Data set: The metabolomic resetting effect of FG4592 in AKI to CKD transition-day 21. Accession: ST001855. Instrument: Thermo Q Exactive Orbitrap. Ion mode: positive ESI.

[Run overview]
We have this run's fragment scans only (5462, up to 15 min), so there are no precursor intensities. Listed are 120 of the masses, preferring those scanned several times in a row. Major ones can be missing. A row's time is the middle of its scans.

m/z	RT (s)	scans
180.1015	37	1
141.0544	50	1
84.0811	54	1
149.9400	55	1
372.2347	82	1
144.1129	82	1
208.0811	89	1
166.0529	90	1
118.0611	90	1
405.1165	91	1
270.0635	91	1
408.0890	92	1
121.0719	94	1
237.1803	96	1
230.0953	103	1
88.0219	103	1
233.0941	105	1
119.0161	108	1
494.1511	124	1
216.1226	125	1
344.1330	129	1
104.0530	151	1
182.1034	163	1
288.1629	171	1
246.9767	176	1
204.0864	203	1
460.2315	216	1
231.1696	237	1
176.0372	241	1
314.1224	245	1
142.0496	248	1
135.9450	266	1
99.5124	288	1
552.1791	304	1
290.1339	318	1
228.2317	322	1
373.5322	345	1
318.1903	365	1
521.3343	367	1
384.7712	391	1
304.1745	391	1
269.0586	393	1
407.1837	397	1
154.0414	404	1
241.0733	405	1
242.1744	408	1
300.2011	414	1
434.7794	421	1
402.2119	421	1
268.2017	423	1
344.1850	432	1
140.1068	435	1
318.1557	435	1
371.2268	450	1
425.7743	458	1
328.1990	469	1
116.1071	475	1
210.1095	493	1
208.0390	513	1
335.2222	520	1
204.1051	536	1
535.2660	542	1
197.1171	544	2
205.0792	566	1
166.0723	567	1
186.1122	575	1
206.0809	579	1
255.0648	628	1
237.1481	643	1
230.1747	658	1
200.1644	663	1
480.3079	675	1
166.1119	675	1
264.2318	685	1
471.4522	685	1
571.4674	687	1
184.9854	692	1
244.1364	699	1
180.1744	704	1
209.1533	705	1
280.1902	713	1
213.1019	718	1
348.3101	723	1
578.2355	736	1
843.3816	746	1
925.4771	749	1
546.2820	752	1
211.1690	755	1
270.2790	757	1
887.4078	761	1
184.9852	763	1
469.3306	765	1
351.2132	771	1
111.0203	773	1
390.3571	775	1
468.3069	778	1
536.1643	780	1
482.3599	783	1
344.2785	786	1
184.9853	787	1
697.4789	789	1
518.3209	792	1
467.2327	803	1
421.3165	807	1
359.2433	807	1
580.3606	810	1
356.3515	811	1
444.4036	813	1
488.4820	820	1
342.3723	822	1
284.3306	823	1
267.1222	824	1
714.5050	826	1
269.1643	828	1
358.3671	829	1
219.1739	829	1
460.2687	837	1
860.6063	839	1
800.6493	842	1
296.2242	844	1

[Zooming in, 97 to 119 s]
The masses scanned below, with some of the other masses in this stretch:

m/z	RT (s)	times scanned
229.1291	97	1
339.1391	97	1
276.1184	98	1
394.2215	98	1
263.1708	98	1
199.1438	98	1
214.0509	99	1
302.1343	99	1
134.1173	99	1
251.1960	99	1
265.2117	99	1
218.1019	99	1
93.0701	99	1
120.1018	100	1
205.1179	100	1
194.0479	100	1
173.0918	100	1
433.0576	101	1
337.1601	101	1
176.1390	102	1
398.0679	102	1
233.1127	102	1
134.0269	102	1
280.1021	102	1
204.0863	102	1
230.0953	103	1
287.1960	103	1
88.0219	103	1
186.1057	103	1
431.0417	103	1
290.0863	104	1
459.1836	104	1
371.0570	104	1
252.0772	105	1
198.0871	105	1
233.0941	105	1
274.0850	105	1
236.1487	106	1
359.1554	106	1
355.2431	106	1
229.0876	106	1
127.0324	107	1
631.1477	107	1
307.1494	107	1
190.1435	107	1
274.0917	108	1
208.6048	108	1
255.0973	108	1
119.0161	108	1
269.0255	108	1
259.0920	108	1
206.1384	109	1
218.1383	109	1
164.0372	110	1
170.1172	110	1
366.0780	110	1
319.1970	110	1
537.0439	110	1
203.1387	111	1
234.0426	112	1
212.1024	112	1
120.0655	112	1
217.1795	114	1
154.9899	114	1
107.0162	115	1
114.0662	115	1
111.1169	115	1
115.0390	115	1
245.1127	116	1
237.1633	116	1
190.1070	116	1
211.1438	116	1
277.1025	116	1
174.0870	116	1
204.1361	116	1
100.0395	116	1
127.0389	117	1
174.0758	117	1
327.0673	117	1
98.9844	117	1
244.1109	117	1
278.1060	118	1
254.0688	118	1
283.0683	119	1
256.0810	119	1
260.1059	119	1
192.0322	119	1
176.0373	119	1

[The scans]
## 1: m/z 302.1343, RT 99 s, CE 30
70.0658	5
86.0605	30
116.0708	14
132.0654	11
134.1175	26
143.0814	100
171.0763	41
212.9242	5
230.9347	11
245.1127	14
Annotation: [M+H]+ of C12H19N3O6; a weak lead is NCC(=O)N1CC(O)CC1C(=O)N1CC(O)CC1C(=O)O or something close to it. Estimated probability 0.69. Likely class: Carboxylic acids and derivatives.
Fragment ions:
70.0658: C4H8N+
86.0605: C4H8NO+
116.0708: C5H10NO2+ (C7H10N2O4 lost)
132.0654: C5H10NO3+ (C7H10N2O3 lost)
134.1175: C6H16NO2+ (C6H4N2O4 lost)
143.0814: C6H11N2O2+ (C6H9NO4 lost)
171.0763: C7H11N2O3+ (C5H9NO3 lost)
245.1127: C10H17N2O5+ (C2H3NO lost)

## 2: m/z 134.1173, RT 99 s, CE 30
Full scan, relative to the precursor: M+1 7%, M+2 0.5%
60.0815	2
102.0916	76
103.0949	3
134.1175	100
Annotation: Likely formula C6H16NO2 ([M]+, ion C6H16NO2+). Estimated probability 0.76.
Ranked candidates for C6H16NO2 [M]+:
COC(O)C[N+](C)(C)C (in silico) (0.20)
something else (0.80)
Fragment ions:
102.0916: C5H12NO+ (CH4O lost)
134.1175: C6H16NO2+ precursor

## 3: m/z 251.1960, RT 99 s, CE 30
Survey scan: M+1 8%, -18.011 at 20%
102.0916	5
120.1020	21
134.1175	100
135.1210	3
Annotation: Ion formula probably C11H27N2O4+. Estimated probability 0.79. Likely class: Carboxylic acids and derivatives.
Fragment ions:
102.0916: C5H12NO+ (C6H15NO3 lost)
120.1020: C5H14NO2+ (C6H13NO2 lost)
134.1175: C6H16NO2+ (C5H11NO2 lost)

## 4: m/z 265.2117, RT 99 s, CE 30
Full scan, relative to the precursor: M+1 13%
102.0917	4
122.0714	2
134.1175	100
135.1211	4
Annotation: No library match. Tentative formulas, best first: C12H29N2O4+, score 0.80. Under C12H29N2O4+: assigned ions: 134.1175 C6H16NO2+, 102.0917 C5H12NO+.

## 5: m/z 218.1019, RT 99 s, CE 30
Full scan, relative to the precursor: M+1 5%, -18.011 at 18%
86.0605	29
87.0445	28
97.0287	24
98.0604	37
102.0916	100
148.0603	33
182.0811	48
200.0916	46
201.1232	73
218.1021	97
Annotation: Ion formula probably C9H16NO5+. Estimated probability 0.78.
Fragment ions:
86.0605: C4H8NO+ (C5H8O4 lost)
87.0445: C4H7O2+ (C5H9NO3 lost)
97.0287: C5H5O2+ (C4H11NO3 lost)
98.0604: C5H8NO+ (C4H8O4 lost)
102.0916: C5H12NO+ (C4H4O4 lost)
148.0603: C5H10NO4+ (C4H6O lost)
182.0811: C9H12NO3+ (2 H2O lost)
200.0916: C9H14NO4+ (H2O lost)
218.1021: C9H16NO5+ precursor

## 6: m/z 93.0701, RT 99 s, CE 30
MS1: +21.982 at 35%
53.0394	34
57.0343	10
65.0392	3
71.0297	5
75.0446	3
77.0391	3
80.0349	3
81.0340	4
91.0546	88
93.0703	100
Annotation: Composition C7H9+; not identified further.

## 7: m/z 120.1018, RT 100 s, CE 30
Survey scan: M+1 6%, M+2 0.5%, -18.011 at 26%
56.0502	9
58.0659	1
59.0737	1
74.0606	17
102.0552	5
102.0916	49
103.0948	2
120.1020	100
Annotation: Composition C5H14NO2+; not identified further. Estimated probability 0.99.
Fragment ions:
56.0502: C3H6N+
74.0606: C3H8NO+ (C2H6O lost)
102.0916: C5H12NO+ (H2O lost)
120.1020: C5H14NO2+ precursor

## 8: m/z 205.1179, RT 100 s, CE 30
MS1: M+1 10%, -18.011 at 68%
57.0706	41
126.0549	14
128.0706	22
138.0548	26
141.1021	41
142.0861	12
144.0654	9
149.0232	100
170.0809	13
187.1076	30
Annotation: Composition C8H17N2O4+; not identified further. Estimated probability 0.97. Likely class: Carboxylic acids and derivatives.
Fragment ions:
57.0706: C4H9+ (C4H8N2O4 lost)
126.0549: C6H8NO2+
128.0706: C6H10NO2+ (C2H7NO2 lost)
138.0548: C7H8NO2+
141.1021: C7H13N2O+ (CH2O2 + H2O lost)
142.0861: C7H12NO2+ (CH5NO2 lost)
144.0654: C6H10NO3+ (C2H7NO lost)
170.0809: C8H12NO3+ (H2O + NH3 lost)
187.1076: C8H15N2O3+ (H2O lost)

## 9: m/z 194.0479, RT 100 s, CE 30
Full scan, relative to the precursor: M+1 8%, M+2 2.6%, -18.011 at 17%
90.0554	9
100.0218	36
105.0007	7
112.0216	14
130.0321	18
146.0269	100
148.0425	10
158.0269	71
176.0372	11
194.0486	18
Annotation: Likely formula C6H11NO4S ([M+H]+, ion C6H12NO4S+). Estimated probability 0.94. Likely class: Carboxylic acids and derivatives.
Ranked candidates for C6H11NO4S [M+H]+:
2-(1,2-dihydroxyethyl)-1,3-thiazolidine-4-carboxylic acid, O=C(O)C1CSC(C(O)CO)N1 (0.11)
something else (0.89)
Fragment ions:
90.0554: C3H8NO2+ (C3H4O2S lost)
100.0218: C4H6NS+ (C2H6O4 lost)
105.0007: C3H5O2S+ (C3H7NO2 lost)
112.0216: C5H6NS+
130.0321: C5H8NOS+ (CH2O2 + H2O lost)
146.0269: C5H8NO2S+ (CH4O2 lost)
148.0425: C5H10NO2S+ (CH2O2 lost)
158.0269: C6H8NO2S+ (2 H2O lost)
176.0372: C6H10NO3S+ (H2O lost)
194.0486: C6H12NO4S+ precursor

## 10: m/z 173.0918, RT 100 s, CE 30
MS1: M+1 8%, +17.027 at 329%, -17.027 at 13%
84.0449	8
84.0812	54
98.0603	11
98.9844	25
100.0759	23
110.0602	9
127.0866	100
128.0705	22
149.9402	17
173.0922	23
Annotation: Composition C7H13N2O3+; not identified further. Estimated probability 1.00. Likely class: Carboxylic acids and derivatives.
Fragment ions:
84.0449: C4H6NO+ (C3H7NO2 lost)
84.0812: C5H10N+ (C2H3NO3 lost)
98.0603: C5H8NO+ (C2H5NO2 lost)
100.0759: C5H10NO+ (C2H3NO2 lost)
110.0602: C6H8NO+ (CH5NO2 lost)
127.0866: C6H11N2O+ (CH2O2 lost)
128.0705: C6H10NO2+ (CH3NO lost)
173.0922: C7H13N2O3+ precursor

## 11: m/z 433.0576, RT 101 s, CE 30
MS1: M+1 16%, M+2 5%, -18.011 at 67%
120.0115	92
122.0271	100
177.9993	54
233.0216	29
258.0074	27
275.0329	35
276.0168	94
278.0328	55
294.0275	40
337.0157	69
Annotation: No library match. Formula: undetermined.

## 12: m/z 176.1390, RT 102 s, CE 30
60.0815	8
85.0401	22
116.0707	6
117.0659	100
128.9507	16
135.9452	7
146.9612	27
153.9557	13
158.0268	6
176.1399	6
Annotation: Composition C7H18N3O2+; not identified further. Estimated probability 0.98.
Fragment ions:
60.0815: C3H10N+ (C4H8N2O2 lost)
85.0401: C3H5N2O+
116.0707: C5H10NO2+ (C2H8N2 lost)
117.0659: C4H9N2O2+ (C3H9N lost)
176.1399: C7H18N3O2+ precursor

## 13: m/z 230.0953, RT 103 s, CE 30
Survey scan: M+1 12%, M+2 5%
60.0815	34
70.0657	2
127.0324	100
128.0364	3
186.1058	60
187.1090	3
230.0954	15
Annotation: [M]+, C9H16N3O2S, [N+](C)(C)(C)C(Cc1c[nH]c(=S)[nH]1)C(=O)O, Ergothioneine [level 2]. (Carboxylic acids and derivatives).
Fragment ions:
60.0815: C3H10N+ protonated trimethylamine
127.0324: C5H7N2S+ (C4H9NO2 lost)
186.1058: C8H16N3S+ (CO2 lost)
230.0954: C9H16N3O2S+ precursor

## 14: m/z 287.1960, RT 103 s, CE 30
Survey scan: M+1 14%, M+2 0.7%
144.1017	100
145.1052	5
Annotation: Ion formula probably C14H27N2O4+. Estimated probability 0.77. Likely class: Carboxylic acids and derivatives.
Fragment ions:
144.1017: C7H14NO2+ (C7H13NO2 lost)

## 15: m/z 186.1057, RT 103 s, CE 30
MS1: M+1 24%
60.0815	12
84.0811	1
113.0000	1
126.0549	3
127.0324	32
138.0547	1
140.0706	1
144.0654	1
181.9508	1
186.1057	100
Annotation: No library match. Formula: undetermined. Mass differences fit C3H9N to 127.0324.

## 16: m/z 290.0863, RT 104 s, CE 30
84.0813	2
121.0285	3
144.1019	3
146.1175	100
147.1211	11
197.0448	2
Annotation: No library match. Tentative formulas, best first: C11H16NO8+, score 0.91. The spectrum may be mixed.

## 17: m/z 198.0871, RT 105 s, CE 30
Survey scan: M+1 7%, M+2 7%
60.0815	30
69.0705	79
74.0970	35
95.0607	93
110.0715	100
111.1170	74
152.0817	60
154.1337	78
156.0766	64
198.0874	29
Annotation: [M+H]+ of C8H11N3O3, probably N-Acetylhistidine, CC(=O)NC(Cc1cnc[nH]1)C(=O)O. Estimated probability 0.85. Likely class: Carboxylic acids and derivatives.
Ranked candidates for C8H11N3O3 [M+H]+:
N-Acetylhistidine, CC(=O)NC(Cc1cnc[nH]1)C(=O)O (0.85)
something else (0.15)
Fragment ions:
69.0705: C5H9+ (C3H3N3O3 lost)
95.0607: C5H7N2+ (C3H5NO3 lost)
110.0715: C5H8N3+ histidine immonium
152.0817: C7H10N3O+ (CH2O2 lost)
156.0766: C6H10N3O2+ (C2H2O lost)
198.0874: C8H12N3O3+ precursor

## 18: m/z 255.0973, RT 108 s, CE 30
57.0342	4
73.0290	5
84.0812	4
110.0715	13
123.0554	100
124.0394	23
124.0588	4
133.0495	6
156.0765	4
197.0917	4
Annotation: [M]+ of C11H15N2O5, probably Nicotinamide riboside, NC(=O)c1ccc[n+](C2OC(CO)C(O)C2O)c1. Estimated probability 0.89. Likely class: Organooxygen compounds.
Ranked candidates for C11H15N2O5 [M]+:
Nicotinamide riboside, NC(=O)c1ccc[n+](C2OC(CO)C(O)C2O)c1 (0.89)
something else (0.11)
Fragment ions:
73.0290: C3H5O2+ (C8H10N2O3 lost)
84.0812: C5H10N+ (C6H5NO5 lost)
123.0554: C6H7N2O+ (C5H8O4 lost)
124.0394: C6H6NO2+ (C5H9NO3 lost)
133.0495: C5H9O4+ (piece *C1OC(CO)C(O)C1O)
197.0917: C9H13N2O3+ (C2H2O2 lost)

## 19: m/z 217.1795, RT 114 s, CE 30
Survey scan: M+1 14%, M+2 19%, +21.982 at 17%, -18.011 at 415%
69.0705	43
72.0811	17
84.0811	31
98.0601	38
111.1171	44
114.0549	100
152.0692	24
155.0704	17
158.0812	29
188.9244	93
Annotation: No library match. Formula: undetermined. By mass alone: 111.1171 C8H15+.

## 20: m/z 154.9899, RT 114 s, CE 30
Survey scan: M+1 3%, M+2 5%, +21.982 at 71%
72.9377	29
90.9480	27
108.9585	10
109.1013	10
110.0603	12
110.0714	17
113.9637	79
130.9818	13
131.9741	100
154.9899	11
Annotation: Likely iron adduct ion: FeC4H7N2O+. A better scan would help confirm this. Estimated probability 0.93.

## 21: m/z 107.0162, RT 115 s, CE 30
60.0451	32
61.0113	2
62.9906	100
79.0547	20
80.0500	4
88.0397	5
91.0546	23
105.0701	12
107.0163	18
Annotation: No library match. Formula: undetermined.

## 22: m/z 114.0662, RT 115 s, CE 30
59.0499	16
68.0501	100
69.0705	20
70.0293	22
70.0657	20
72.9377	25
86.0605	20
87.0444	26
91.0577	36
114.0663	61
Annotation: Ion formula probably C4H8N3O+. The call may need more than this one scan. The spectrum may be mixed.

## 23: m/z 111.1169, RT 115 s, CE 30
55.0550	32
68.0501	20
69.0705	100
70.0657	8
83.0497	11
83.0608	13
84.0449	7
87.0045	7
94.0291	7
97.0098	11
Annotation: Composition C8H15+; not identified further. Estimated probability 0.92.
Fragment ions:
55.0550: C4H7+ (C4H8 lost)
69.0705: C5H9+ (C3H6 lost)

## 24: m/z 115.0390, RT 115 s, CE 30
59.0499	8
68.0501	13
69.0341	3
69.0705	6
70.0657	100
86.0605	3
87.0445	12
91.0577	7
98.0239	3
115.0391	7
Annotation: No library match. Formula: undetermined. By mass alone: 87.0445 C4H7O2+. The spectrum may be mixed.

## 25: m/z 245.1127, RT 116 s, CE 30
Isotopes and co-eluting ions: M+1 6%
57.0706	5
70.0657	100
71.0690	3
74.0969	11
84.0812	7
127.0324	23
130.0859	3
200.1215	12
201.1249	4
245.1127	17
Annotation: [M+H]+ of C10H16N2O5; a weak lead is Prolylglutamic acid, O=C(O)CCC(NC(=O)C1CCCN1)C(=O)O or something close to it. Estimated probability 0.59. Likely class: Carboxylic acids and derivatives. A better scan would help confirm this.
Fragment ions:
57.0706: C4H9+ (C6H8N2O5 lost)
70.0657: C4H8N+ (C6H9NO5 lost)
74.0969: C4H12N+ (C6H5NO5 lost)
84.0812: C5H10N+ (C5H7NO5 lost)
245.1127: C10H17N2O5+ precursor

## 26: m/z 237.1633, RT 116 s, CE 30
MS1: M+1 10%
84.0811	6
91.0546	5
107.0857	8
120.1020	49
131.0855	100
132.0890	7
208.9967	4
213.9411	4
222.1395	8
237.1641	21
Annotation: Composition C18H21+; not identified further. A better scan would help confirm this. Estimated probability 0.92.
Fragment ions:
91.0546: C7H7+ (C11H14 lost)
107.0857: C8H11+ (C10H10 lost)
131.0855: C10H11+ (C8H10 lost)
237.1641: C18H21+ precursor

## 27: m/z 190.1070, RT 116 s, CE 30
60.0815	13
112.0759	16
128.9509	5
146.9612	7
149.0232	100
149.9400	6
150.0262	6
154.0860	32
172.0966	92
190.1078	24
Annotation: Composition C8H16NO4+; not identified further. Estimated probability 1.00. The spectrum may be mixed.
Fragment ions:
60.0815: C3H10N+ (C5H6O4 lost)
112.0759: C6H10NO+ (C2H6O3 lost)
154.0860: C8H12NO2+ (2 H2O lost)
172.0966: C8H14NO3+ (H2O lost)
190.1078: C8H16NO4+ precursor

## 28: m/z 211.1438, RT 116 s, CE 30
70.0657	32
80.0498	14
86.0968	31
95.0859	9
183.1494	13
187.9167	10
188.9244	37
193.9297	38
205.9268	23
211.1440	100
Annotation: Ion formula probably C11H19N2O2+. Estimated probability 0.86. Likely class: Carboxylic acids and derivatives. The spectrum may be mixed.
Ranked candidates for C11H18N2O2 [M+H]+:
Cyclo(proline-leucine), CC(C)CC1NC(=O)C2CCCN2C1=O (0.10)
something else (0.90)
Fragment ions:
70.0657: C4H8N+ (C7H11NO2 lost)
80.0498: C5H6N+ (C6H13NO2 lost)
86.0968: C5H12N+ (C6H7NO2 lost)
95.0859: C7H11+ (C4H8N2O2 lost)
183.1494: C10H19N2O+ (CO lost)
211.1440: C11H19N2O2+ precursor

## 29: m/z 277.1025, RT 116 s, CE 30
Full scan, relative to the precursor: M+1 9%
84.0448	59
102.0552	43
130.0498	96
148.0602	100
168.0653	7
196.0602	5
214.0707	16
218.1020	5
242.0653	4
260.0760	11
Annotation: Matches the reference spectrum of .gamma.-Glutamyl-L-glutamic Acid. Formula C10H16N2O7, ion [M+H]+, structure C(=O)(O)C(CCC(=O)O)NC(=O)CCC(N)C(=O)O. (Organic acids and derivatives / Carboxylic acids and derivatives).
Fragment ions:
84.0448: C4H6NO+ (C6H11NO6 lost)
102.0552: C4H8NO2+ (piece *CCC(N)C(=O)O)
130.0498: C5H8NO3+ (piece *C(=O)CCC(N)C(=O)O)
148.0602: C5H10NO4+ (piece *NC(CCC(=O)O)C(=O)O)
168.0653: C8H10NO3+ (C2H7NO4 lost)
196.0602: C9H10NO4+
214.0707: C9H12NO5+ (CH5NO2 lost)
242.0653: C10H12NO6+ (H2O + NH3 lost)
260.0760: C10H14NO7+ (NH3 lost)

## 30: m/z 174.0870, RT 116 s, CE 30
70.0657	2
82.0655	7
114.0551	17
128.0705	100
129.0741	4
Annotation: Likely formula C6H11N3O3 ([M+H]+, ion C6H12N3O3+). The spectrum may be mixed.

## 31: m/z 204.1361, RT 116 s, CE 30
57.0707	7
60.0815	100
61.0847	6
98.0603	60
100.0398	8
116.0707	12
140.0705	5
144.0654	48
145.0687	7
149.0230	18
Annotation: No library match. Formula: undetermined. By mass alone: 144.0654 C6H10NO3+, 116.0707 C5H10NO2+, 100.0398 C4H6NO2+, 98.0603 C5H8NO+. The spectrum may be mixed.

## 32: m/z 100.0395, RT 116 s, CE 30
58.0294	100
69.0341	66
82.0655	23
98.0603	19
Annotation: Ion formula probably C4H6NO2+. The spectrum may be mixed.

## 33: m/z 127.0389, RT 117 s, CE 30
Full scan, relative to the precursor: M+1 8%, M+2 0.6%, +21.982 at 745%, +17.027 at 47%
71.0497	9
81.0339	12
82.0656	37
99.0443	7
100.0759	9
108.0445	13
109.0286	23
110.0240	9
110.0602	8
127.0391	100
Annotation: Ion formula probably C6H7O3+.

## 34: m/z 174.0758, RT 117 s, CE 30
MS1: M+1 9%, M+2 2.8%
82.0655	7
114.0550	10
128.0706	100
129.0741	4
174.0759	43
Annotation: Likely formula C7H11NO4 ([M+H]+, ion C7H12NO4+). Estimated probability 0.97. Likely class: Carboxylic acids and derivatives.
Fragment ions:
82.0655: C5H8N+ (C2H4O4 lost)
114.0550: C5H8NO2+ (C2H4O2 lost)
128.0706: C6H10NO2+ (CH2O2 lost)
174.0759: C7H12NO4+ precursor

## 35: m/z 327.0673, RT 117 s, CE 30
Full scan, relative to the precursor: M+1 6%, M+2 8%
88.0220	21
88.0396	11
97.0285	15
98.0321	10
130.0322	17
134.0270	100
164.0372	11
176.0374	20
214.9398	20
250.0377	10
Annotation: Ion formula probably C10H19N2O6S2+. Estimated probability 0.61.
Fragment ions:
88.0220: C3H6NS+
88.0396: C3H6NO2+
97.0285: C5H5O2+
130.0322: C5H8NOS+ (C5H11NO5S lost)
134.0270: C4H8NO2S+ (C6H11NO4S lost)
164.0372: C5H10NO3S+ (C5H9NO3S lost)
176.0374: C6H10NO3S+ (C4H9NO3S lost)
250.0377: C8H12NO6S+ (C2H7NS lost)

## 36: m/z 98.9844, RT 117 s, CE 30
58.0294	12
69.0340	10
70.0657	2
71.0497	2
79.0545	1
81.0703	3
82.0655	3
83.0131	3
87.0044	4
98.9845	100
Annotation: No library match. Formula: undetermined.

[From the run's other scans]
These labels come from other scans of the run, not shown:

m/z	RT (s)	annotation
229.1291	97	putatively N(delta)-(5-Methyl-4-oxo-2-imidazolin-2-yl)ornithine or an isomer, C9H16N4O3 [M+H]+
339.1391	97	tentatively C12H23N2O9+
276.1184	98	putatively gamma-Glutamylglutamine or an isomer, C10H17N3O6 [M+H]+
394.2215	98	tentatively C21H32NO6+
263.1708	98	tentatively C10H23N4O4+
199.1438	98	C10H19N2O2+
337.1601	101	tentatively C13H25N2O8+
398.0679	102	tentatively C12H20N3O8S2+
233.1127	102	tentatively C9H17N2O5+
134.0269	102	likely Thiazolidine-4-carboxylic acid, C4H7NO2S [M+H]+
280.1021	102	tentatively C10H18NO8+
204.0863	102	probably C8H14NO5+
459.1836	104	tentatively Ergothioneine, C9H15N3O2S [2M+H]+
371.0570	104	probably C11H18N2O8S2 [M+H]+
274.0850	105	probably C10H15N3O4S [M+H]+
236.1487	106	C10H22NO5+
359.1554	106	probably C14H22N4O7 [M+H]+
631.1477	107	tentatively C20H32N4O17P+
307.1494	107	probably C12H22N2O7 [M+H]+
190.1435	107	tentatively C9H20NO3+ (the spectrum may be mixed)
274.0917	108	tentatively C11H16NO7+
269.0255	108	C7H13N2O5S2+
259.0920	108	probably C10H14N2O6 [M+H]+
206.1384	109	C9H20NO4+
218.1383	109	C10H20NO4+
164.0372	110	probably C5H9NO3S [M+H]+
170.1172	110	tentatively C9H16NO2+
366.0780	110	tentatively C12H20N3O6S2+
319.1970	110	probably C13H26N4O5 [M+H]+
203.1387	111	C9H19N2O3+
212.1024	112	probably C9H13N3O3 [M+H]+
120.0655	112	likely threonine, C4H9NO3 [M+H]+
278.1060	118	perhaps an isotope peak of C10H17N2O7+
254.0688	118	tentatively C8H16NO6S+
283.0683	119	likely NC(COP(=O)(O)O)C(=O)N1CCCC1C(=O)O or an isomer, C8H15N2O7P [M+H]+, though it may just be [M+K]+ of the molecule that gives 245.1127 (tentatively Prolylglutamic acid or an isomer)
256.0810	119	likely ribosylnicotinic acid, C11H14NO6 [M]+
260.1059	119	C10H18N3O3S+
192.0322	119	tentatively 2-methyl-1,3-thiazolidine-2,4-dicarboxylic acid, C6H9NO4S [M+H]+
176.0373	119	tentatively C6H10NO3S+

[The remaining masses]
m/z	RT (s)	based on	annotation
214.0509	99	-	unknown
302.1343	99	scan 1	tentatively NCC(=O)N1CC(O)CC1C(=O)N1CC(O)CC1C(=O)O or an isomer, C12H19N3O6 [M+H]+
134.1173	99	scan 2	probably C6H16NO2 [M]+
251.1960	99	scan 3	tentatively C11H27N2O4+
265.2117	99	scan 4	unknown
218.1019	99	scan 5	tentatively C9H16NO5+
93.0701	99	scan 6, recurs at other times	probably C7H9+ (perhaps background, or a peak's tail)
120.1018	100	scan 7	C5H14NO2+
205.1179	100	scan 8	C8H17N2O4+
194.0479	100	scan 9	probably C6H11NO4S [M+H]+
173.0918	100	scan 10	C7H13N2O3+
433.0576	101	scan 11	unknown
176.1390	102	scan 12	C7H18N3O2+
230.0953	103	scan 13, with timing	putatively Ergothioneine, C9H16N3O2S [M]+, though it may just be [M+H]+ of the molecule that gives 459.1836 (tentatively Ergothioneine)
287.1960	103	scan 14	tentatively C14H27N2O4+
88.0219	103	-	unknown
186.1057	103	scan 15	unknown
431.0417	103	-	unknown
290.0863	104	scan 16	unknown
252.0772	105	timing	probably [M+Na]+ of the molecule that gives 459.1836 (tentatively Ergothioneine)
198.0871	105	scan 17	likely N-Acetylhistidine, C8H11N3O3 [M+H]+
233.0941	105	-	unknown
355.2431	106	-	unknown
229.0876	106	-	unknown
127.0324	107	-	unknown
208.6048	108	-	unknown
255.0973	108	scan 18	likely Nicotinamide riboside, C11H15N2O5 [M]+
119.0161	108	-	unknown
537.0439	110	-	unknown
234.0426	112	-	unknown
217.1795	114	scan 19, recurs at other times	unknown (perhaps background, or a peak's tail)
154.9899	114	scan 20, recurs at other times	probably an iron adduct ion (perhaps background, or a peak's tail)
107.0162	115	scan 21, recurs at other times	unknown (perhaps background, or a peak's tail)
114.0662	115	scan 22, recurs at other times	tentatively C4H8N3O+ (the spectrum may be mixed) (perhaps background, or a peak's tail)
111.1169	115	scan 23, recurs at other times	C8H15+ (perhaps background, or a peak's tail)
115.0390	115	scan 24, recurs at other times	unknown (perhaps background, or a peak's tail)
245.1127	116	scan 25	tentatively Prolylglutamic acid or an isomer, C10H16N2O5 [M+H]+
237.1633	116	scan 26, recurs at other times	probably C18H21+ (perhaps background, or a peak's tail)
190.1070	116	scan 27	C8H16NO4+ (the spectrum may be mixed)
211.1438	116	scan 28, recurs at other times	tentatively C11H19N2O2+ (the spectrum may be mixed) (perhaps background, or a peak's tail)
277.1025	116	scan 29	putatively .gamma.-Glutamyl-L-glutamic Acid, C10H16N2O7 [M+H]+
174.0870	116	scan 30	probably C6H11N3O3 [M+H]+ (the spectrum may be mixed)
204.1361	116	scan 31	unknown
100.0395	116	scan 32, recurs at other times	tentatively C4H6NO2+ (the spectrum may be mixed) (perhaps background, or a peak's tail)
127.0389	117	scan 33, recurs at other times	tentatively C6H7O3+ (perhaps background, or a peak's tail)
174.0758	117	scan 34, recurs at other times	probably C7H11NO4 [M+H]+ (perhaps background, or a peak's tail)
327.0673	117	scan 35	tentatively C10H19N2O6S2+
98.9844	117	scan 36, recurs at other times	unknown (perhaps background, or a peak's tail)
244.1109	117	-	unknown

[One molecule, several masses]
- At 104 s, 2 masses probably come from one molecule, tentatively Ergothioneine (C9H15N3O2S): 459.1836 [2M+H]+ and 252.0772 [M+Na]+.